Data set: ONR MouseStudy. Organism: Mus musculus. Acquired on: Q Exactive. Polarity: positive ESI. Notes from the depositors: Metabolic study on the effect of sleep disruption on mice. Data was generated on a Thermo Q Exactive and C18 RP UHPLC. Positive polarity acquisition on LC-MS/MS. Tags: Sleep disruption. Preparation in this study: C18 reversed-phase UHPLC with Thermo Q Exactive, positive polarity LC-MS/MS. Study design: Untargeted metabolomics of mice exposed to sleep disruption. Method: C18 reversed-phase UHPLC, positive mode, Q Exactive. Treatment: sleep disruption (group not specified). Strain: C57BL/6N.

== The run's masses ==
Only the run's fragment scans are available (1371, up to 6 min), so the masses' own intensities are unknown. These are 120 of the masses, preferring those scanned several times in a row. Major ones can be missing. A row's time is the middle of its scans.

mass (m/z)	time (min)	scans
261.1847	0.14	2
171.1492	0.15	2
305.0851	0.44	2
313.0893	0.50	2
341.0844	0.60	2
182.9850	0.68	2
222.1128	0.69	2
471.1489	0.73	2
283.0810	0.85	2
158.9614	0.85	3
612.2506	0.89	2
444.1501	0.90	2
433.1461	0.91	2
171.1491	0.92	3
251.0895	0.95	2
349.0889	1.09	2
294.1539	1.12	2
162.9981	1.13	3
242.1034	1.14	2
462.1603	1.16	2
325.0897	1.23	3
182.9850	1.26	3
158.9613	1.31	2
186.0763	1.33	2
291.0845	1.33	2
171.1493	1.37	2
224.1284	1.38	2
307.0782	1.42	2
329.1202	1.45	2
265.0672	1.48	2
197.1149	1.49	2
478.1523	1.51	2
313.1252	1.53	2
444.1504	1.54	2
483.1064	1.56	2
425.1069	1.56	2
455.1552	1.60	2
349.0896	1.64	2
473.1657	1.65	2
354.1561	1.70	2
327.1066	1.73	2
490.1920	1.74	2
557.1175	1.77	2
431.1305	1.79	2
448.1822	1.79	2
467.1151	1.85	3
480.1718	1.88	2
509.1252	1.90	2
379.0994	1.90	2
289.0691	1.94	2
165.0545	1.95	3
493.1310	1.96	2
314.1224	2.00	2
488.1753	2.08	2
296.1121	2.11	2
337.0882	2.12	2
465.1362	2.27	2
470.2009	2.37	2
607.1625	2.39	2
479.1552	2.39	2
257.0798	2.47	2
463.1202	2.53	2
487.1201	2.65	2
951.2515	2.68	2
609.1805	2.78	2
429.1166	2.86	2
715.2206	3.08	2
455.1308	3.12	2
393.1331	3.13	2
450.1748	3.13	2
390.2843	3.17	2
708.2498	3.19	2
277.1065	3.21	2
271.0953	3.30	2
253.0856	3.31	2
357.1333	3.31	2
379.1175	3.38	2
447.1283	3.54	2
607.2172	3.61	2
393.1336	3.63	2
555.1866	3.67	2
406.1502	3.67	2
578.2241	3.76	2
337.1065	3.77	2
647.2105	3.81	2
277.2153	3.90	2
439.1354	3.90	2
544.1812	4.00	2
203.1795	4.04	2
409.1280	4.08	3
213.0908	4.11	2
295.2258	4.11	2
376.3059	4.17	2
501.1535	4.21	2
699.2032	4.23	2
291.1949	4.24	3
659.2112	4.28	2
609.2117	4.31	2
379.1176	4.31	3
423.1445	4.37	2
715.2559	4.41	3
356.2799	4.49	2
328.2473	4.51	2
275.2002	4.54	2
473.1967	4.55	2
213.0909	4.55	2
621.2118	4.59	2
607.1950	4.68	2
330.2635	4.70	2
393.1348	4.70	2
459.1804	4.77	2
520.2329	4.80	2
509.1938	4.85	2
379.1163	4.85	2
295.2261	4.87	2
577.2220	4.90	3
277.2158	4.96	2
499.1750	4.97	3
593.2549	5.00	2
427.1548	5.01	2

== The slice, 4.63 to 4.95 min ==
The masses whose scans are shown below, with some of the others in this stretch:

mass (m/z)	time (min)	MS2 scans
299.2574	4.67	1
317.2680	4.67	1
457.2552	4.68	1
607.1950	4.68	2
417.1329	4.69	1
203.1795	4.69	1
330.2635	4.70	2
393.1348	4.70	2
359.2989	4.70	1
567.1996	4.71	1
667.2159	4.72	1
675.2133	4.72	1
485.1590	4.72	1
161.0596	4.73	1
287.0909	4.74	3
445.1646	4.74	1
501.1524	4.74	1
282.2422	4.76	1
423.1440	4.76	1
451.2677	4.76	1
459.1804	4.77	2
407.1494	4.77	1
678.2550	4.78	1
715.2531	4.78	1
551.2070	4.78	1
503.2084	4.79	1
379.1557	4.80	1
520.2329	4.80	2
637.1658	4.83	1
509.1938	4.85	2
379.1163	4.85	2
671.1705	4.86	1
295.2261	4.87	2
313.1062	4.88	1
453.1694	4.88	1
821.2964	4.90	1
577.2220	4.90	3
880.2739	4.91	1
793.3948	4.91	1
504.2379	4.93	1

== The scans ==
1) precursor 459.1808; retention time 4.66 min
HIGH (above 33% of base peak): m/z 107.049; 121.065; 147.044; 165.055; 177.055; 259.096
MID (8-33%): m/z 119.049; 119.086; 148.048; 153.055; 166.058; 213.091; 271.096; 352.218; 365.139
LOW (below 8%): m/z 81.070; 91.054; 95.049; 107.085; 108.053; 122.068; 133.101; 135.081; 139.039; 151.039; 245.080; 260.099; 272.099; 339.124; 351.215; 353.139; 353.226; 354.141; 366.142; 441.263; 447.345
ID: Ion formula probably C28H27O6+.
Assigned peaks: 91.054 C7H7+; 95.049 C6H7O+; 107.049 C7H7O+; 119.049 C8H7O+; 119.086 C9H11+; 121.065 C8H9O+; 139.039 C7H7O3+; 153.055 C8H9O3+; 165.055 C9H9O3+; 177.055 C10H9O3+; 213.091 C14H13O2+; 245.080 C14H13O4+; 259.096 C15H15O4+; 271.096 C16H15O4+; 339.124 C20H19O5+; 353.139 C21H21O5+; 365.139 C22H21O5+

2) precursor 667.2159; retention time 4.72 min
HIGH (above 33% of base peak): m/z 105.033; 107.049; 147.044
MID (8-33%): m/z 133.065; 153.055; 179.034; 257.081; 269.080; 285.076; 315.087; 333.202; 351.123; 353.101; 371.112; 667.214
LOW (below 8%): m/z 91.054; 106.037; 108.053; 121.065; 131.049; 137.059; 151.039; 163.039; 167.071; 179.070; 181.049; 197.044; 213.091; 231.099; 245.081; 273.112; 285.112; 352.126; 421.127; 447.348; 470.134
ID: Fragments with one fitting formula: 91.054 C7H7+. Tentative formulas, best first: C38H35O11+ 0.18. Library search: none.

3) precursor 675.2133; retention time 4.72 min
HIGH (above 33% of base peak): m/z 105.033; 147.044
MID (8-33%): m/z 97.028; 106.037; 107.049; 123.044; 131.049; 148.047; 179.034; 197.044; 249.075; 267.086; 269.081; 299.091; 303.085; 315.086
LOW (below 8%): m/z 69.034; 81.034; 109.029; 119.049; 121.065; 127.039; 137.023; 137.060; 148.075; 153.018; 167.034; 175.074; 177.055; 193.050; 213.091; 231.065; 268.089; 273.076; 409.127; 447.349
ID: Ion formula probably C29H39O18+.
Assigned peaks: 69.034 C4H5O+; 81.034 C5H5O+; 97.028 C5H5O2+; 105.033 C7H5O+; 107.049 C7H7O+; 109.029 C6H5O2+; 123.044 C7H7O2+; 127.039 C6H7O3+; 131.049 C9H7O+; 179.034 C9H7O4+; 197.044 C9H9O5+; 249.075 C13H13O5+; 267.086 C13H15O6+; 269.081 C16H13O4+; 299.091 C17H15O5+; 303.085 C16H15O6+; 315.086 C17H15O6+

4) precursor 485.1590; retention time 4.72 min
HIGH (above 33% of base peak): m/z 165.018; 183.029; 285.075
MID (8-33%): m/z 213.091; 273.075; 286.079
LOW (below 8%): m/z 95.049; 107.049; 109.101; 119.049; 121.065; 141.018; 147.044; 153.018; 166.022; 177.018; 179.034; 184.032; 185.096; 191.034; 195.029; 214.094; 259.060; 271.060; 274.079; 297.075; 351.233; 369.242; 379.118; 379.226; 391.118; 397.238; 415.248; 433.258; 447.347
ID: Ion formula probably C29H25O7+.
Assigned peaks: 107.049 C7H7O+; 121.065 C8H9O+; 165.018 C8H5O4+; 183.029 C8H7O5+; 191.034 C10H7O4+; 213.091 C14H13O2+; 273.075 C15H13O5+; 285.075 C16H13O5+

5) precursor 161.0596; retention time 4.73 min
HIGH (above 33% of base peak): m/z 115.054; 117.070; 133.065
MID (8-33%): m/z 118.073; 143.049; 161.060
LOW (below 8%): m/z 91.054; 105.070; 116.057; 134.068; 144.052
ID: Ion C10H9O2+, likely [M+H]+ of C10H8O2; structure open.
Assigned peaks: 91.054 C7H7+; 115.054 C9H7+; 117.070 C9H9+; 133.065 C9H9O+; 143.049 C10H7O+; 161.060 C10H9O2+ (precursor)

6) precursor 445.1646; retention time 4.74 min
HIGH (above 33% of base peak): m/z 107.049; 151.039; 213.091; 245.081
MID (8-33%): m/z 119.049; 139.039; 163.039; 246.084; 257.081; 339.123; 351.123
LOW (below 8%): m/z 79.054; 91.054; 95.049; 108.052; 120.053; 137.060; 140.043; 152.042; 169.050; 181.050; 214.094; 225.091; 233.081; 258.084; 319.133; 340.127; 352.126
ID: Ion formula probably C27H25O6+.
Possible structures for C27H24O6 [M+H]+ (probability): 2,4,6-tris[(4-hydroxyphenyl)methyl]benzene-1,3,5-triol, Oc1ccc(Cc2c(O)c(Cc3ccc(O)cc3)c(O)c(Cc3ccc(O)cc3)c2O)cc1 0.14; 3-[[2,3-bis[(3-hydroxyphenyl)methoxy]phenoxy]methyl]phenol, Oc1cccc(COc2cccc(OCc3cccc(O)c3)c2OCc2cccc(O)c2)c1 0.05; Oc1ccc(Cc2cc(Cc3cc(Cc4ccc(O)cc4)c(O)cc3O)c(O)cc2O)cc1 0.03; 4-[[2,3-bis[(4-hydroxyphenyl)methoxy]phenoxy]methyl]phenol, Oc1ccc(COc2cccc(OCc3ccc(O)cc3)c2OCc2ccc(O)cc2)cc1 0.03; 3-[[3,4-bis[(3-hydroxyphenyl)methoxy]phenoxy]methyl]phenol, Oc1cccc(COc2ccc(OCc3cccc(O)c3)c(OCc3cccc(O)c3)c2)c1 0.03; something else 0.72
Assigned peaks: 95.049 C6H7O+; 107.049 C7H7O+; 119.049 C8H7O+; 139.039 C7H7O3+; 151.039 C8H7O3+; 163.039 C9H7O3+; 181.050 C9H9O4+; 213.091 C14H13O2+; 233.081 C13H13O4+; 245.081 C14H13O4+; 257.081 C15H13O4+; 339.123 C20H19O5+; 351.123 C21H19O5+

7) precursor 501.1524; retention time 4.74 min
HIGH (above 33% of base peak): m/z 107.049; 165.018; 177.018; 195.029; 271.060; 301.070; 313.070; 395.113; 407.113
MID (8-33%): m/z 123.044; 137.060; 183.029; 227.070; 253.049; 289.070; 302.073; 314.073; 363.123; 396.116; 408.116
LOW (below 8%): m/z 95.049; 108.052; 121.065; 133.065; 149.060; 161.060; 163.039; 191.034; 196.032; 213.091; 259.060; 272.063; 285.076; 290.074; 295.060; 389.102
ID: Ion C29H25O8+, likely [M+H]+ of C29H24O8; structure open. Likely class: Diarylheptanoids.
Possible structures for C29H24O8 [M+H]+ (probability): gericudranin D, O=C1c2c(O)c(Cc3ccc(O)cc3)c(O)c(Cc3ccc(O)cc3)c2OC(c2ccc(O)cc2)C1O 0.13; something else 0.87
Assigned peaks: 95.049 C6H7O+; 107.049 C7H7O+; 121.065 C8H9O+; 123.044 C7H7O2+; 133.065 C9H9O+; 137.060 C8H9O2+; 149.060 C9H9O2+; 161.060 C10H9O2+; 163.039 C9H7O3+; 165.018 C8H5O4+; 177.018 C9H5O4+; 183.029 C8H7O5+; 191.034 C10H7O4+; 195.029 C9H7O5+; 213.091 C14H13O2+; 227.070 C14H11O3+; 253.049 C15H9O4+; 259.060 C14H11O5+; 271.060 C15H11O5+; 285.076 C16H13O5+; 289.070 C15H13O6+; 295.060 C17H11O5+; 301.070 C16H13O6+; 313.070 C17H13O6+; 363.123 C22H19O5+; 395.113 C22H19O7+; 407.113 C23H19O7+

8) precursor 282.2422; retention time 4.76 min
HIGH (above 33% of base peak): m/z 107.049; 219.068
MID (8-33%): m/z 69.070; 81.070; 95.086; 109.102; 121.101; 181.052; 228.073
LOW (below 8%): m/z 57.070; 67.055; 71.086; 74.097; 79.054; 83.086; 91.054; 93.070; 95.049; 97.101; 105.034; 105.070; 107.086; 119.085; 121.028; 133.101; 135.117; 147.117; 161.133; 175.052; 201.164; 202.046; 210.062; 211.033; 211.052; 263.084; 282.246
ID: Ion formula probably C17H32NO2+.
Assigned peaks: 57.070 C4H9+; 67.055 C5H7+; 69.070 C5H9+; 71.086 C5H11+; 79.054 C6H7+; 81.070 C6H9+; 83.086 C6H11+; 91.054 C7H7+; 93.070 C7H9+; 95.086 C7H11+; 97.101 C7H13+; 105.034 C7H5O+; 107.049 C7H7O+; 109.102 C8H13+; 119.085 C9H11+; 121.101 C9H13+; 133.101 C10H13+; 135.117 C10H15+; 147.117 C11H15+; 201.164 C15H21+

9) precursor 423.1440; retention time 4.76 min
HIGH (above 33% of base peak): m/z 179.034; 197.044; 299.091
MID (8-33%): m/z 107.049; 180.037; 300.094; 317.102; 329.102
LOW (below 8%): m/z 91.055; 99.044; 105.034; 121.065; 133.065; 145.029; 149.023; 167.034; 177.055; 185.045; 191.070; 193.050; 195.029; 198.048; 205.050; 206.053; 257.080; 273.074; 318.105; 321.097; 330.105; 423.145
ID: Ion formula probably C24H23O7+.
Assigned peaks: 107.049 C7H7O+; 167.034 C8H7O4+; 177.055 C10H9O3+; 179.034 C9H7O4+; 193.050 C10H9O4+; 197.044 C9H9O5+; 205.050 C11H9O4+; 299.091 C17H15O5+; 317.102 C17H17O6+; 329.102 C18H17O6+; 423.145 C24H23O7+ (precursor)

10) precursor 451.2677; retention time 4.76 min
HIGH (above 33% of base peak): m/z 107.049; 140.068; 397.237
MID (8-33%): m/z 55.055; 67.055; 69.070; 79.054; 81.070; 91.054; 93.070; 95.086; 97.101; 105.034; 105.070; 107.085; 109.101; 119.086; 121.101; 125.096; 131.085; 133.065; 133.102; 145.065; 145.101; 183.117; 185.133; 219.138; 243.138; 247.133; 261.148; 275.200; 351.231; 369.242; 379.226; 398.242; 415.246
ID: Neutral losses: 2 H2O to 415.246, 3 H2O to 397.237. Fragments with one fitting formula: 145.101 C11H13+, 133.102 C10H13+, 131.085 C10H11+, 121.101 C9H13+, 119.086 C9H11+, 109.101 C8H13+, 107.085 C8H11+, 105.070 C8H9+, 97.101 C7H13+, 95.086 C7H11+, 93.070 C7H9+, 91.054 C7H7+, 81.070 C6H9+, 79.054 C6H7+, 69.070 C5H9+, 67.055 C5H7+, 55.055 C4H7+. Commonly read as 91.054 (benzyl or tropylium), though other structures fit. No formula scored well. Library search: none.

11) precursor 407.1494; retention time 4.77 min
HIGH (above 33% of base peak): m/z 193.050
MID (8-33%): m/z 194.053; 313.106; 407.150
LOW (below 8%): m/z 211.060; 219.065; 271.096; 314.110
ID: Ion C24H23O6+, likely [M+H]+ of C24H22O6; structure open.
Assigned peaks: 193.050 C10H9O4+; 211.060 C10H11O5+; 313.106 C18H17O5+; 407.150 C24H23O6+ (precursor)

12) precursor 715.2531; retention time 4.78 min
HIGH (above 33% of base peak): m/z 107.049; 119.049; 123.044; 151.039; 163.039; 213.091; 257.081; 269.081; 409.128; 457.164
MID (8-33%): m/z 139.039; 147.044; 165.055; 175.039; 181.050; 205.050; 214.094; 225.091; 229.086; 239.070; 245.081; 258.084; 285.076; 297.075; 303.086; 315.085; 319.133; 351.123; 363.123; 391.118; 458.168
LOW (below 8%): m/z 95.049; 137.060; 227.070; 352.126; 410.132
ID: Ion formula probably C43H39O10+.
Assigned peaks: 95.049 C6H7O+; 107.049 C7H7O+; 119.049 C8H7O+; 123.044 C7H7O2+; 137.060 C8H9O2+; 139.039 C7H7O3+; 151.039 C8H7O3+; 163.039 C9H7O3+; 165.055 C9H9O3+; 175.039 C10H7O3+; 181.050 C9H9O4+; 205.050 C11H9O4+; 213.091 C14H13O2+; 225.091 C15H13O2+; 227.070 C14H11O3+; 229.086 C14H13O3+; 239.070 C15H11O3+; 245.081 C14H13O4+; 257.081 C15H13O4+; 269.081 C16H13O4+; 285.076 C16H13O5+; 297.075 C17H13O5+; 303.086 C16H15O6+; 315.085 C17H15O6+; 319.133 C21H19O3+; 351.123 C21H19O5+; 363.123 C22H19O5+; 391.118 C23H19O6+; 409.128 C23H21O7+; 457.164 C28H25O6+

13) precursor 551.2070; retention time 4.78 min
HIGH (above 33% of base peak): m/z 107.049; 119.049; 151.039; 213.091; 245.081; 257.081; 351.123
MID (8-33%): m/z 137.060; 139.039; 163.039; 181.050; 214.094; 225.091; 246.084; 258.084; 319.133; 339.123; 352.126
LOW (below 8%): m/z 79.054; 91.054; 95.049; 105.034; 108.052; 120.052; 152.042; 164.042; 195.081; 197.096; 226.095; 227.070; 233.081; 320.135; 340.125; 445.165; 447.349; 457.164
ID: Tentative formulas, best first: C22H35N2O14+ 0.08. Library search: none.

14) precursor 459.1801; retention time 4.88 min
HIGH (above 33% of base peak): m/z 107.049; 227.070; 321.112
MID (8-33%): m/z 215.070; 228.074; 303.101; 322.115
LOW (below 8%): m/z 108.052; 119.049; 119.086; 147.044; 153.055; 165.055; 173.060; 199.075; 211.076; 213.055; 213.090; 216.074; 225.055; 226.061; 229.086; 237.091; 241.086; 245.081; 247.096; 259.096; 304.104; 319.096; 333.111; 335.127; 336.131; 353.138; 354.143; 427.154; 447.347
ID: Ion formula probably C28H27O6+.
Assigned peaks: 107.049 C7H7O+; 153.055 C8H9O3+; 165.055 C9H9O3+; 213.055 C13H9O3+; 215.070 C13H11O3+; 227.070 C14H11O3+; 241.086 C15H13O3+; 259.096 C15H15O4+; 303.101 C20H15O3+; 321.112 C20H17O4+; 335.127 C21H19O4+; 353.138 C21H21O5+

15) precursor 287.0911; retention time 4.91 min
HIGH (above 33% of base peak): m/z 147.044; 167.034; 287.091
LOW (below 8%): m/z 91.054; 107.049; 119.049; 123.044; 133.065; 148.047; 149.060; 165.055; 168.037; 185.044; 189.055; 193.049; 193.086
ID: Sakuranetin, C16H14O5, [M+H]+, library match (level 2). SMILES c1c(OC)cc2c(c1O)C(=O)CC(c1ccc(O)cc1)O2. Compound class: Phenylpropanoids and polyketides > Flavonoids.
Assigned peaks: 91.054 C7H7+ benzyl/tropylium; 107.049 C7H7O+; 119.049 C8H7O+; 123.044 C7H7O2+; 165.055 C9H9O3+; 167.034 C8H7O4+; 287.091 C16H15O5+ (precursor)

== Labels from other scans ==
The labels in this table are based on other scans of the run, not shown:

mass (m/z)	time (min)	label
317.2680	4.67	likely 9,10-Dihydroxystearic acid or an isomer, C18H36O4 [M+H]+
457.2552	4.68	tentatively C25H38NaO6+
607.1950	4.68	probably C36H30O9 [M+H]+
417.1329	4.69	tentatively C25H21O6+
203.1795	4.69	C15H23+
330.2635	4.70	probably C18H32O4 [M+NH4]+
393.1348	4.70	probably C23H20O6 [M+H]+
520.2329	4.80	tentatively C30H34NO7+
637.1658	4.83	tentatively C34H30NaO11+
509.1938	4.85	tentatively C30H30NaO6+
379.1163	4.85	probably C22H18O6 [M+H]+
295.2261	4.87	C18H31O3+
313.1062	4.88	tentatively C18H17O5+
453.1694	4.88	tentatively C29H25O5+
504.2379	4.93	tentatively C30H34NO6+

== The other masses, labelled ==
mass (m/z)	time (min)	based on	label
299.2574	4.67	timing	probably [M+H-H2O]+ of the molecule that gives 317.2680 (likely 9,10-Dihydroxystearic acid or an isomer)
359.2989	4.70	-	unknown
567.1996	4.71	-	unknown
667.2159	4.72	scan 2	unknown
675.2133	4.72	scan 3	tentatively C29H39O18+
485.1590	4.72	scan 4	tentatively C29H25O7+
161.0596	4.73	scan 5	probably C10H8O2 [M+H]+
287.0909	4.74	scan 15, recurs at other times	putatively Sakuranetin, C16H14O5 [M+H]+ (perhaps background, or a peak's tail)
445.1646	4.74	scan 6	tentatively C27H25O6+
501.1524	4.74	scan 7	probably C29H24O8 [M+H]+
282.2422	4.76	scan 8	tentatively C17H32NO2+
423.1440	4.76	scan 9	tentatively C24H23O7+
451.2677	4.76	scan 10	unknown
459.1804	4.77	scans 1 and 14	tentatively C28H27O6+
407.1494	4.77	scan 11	probably C24H22O6 [M+H]+
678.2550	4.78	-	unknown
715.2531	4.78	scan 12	tentatively C43H39O10+
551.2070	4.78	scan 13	unknown
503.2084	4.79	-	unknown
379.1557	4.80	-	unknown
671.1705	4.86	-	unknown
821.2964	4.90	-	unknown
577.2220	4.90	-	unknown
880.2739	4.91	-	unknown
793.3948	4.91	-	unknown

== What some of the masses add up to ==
- At 4.67 min, 2 masses probably come from one molecule, likely 9,10-Dihydroxystearic acid or an isomer (C18H36O4): 317.2680 [M+H]+ and 299.2574 [M+H-H2O]+.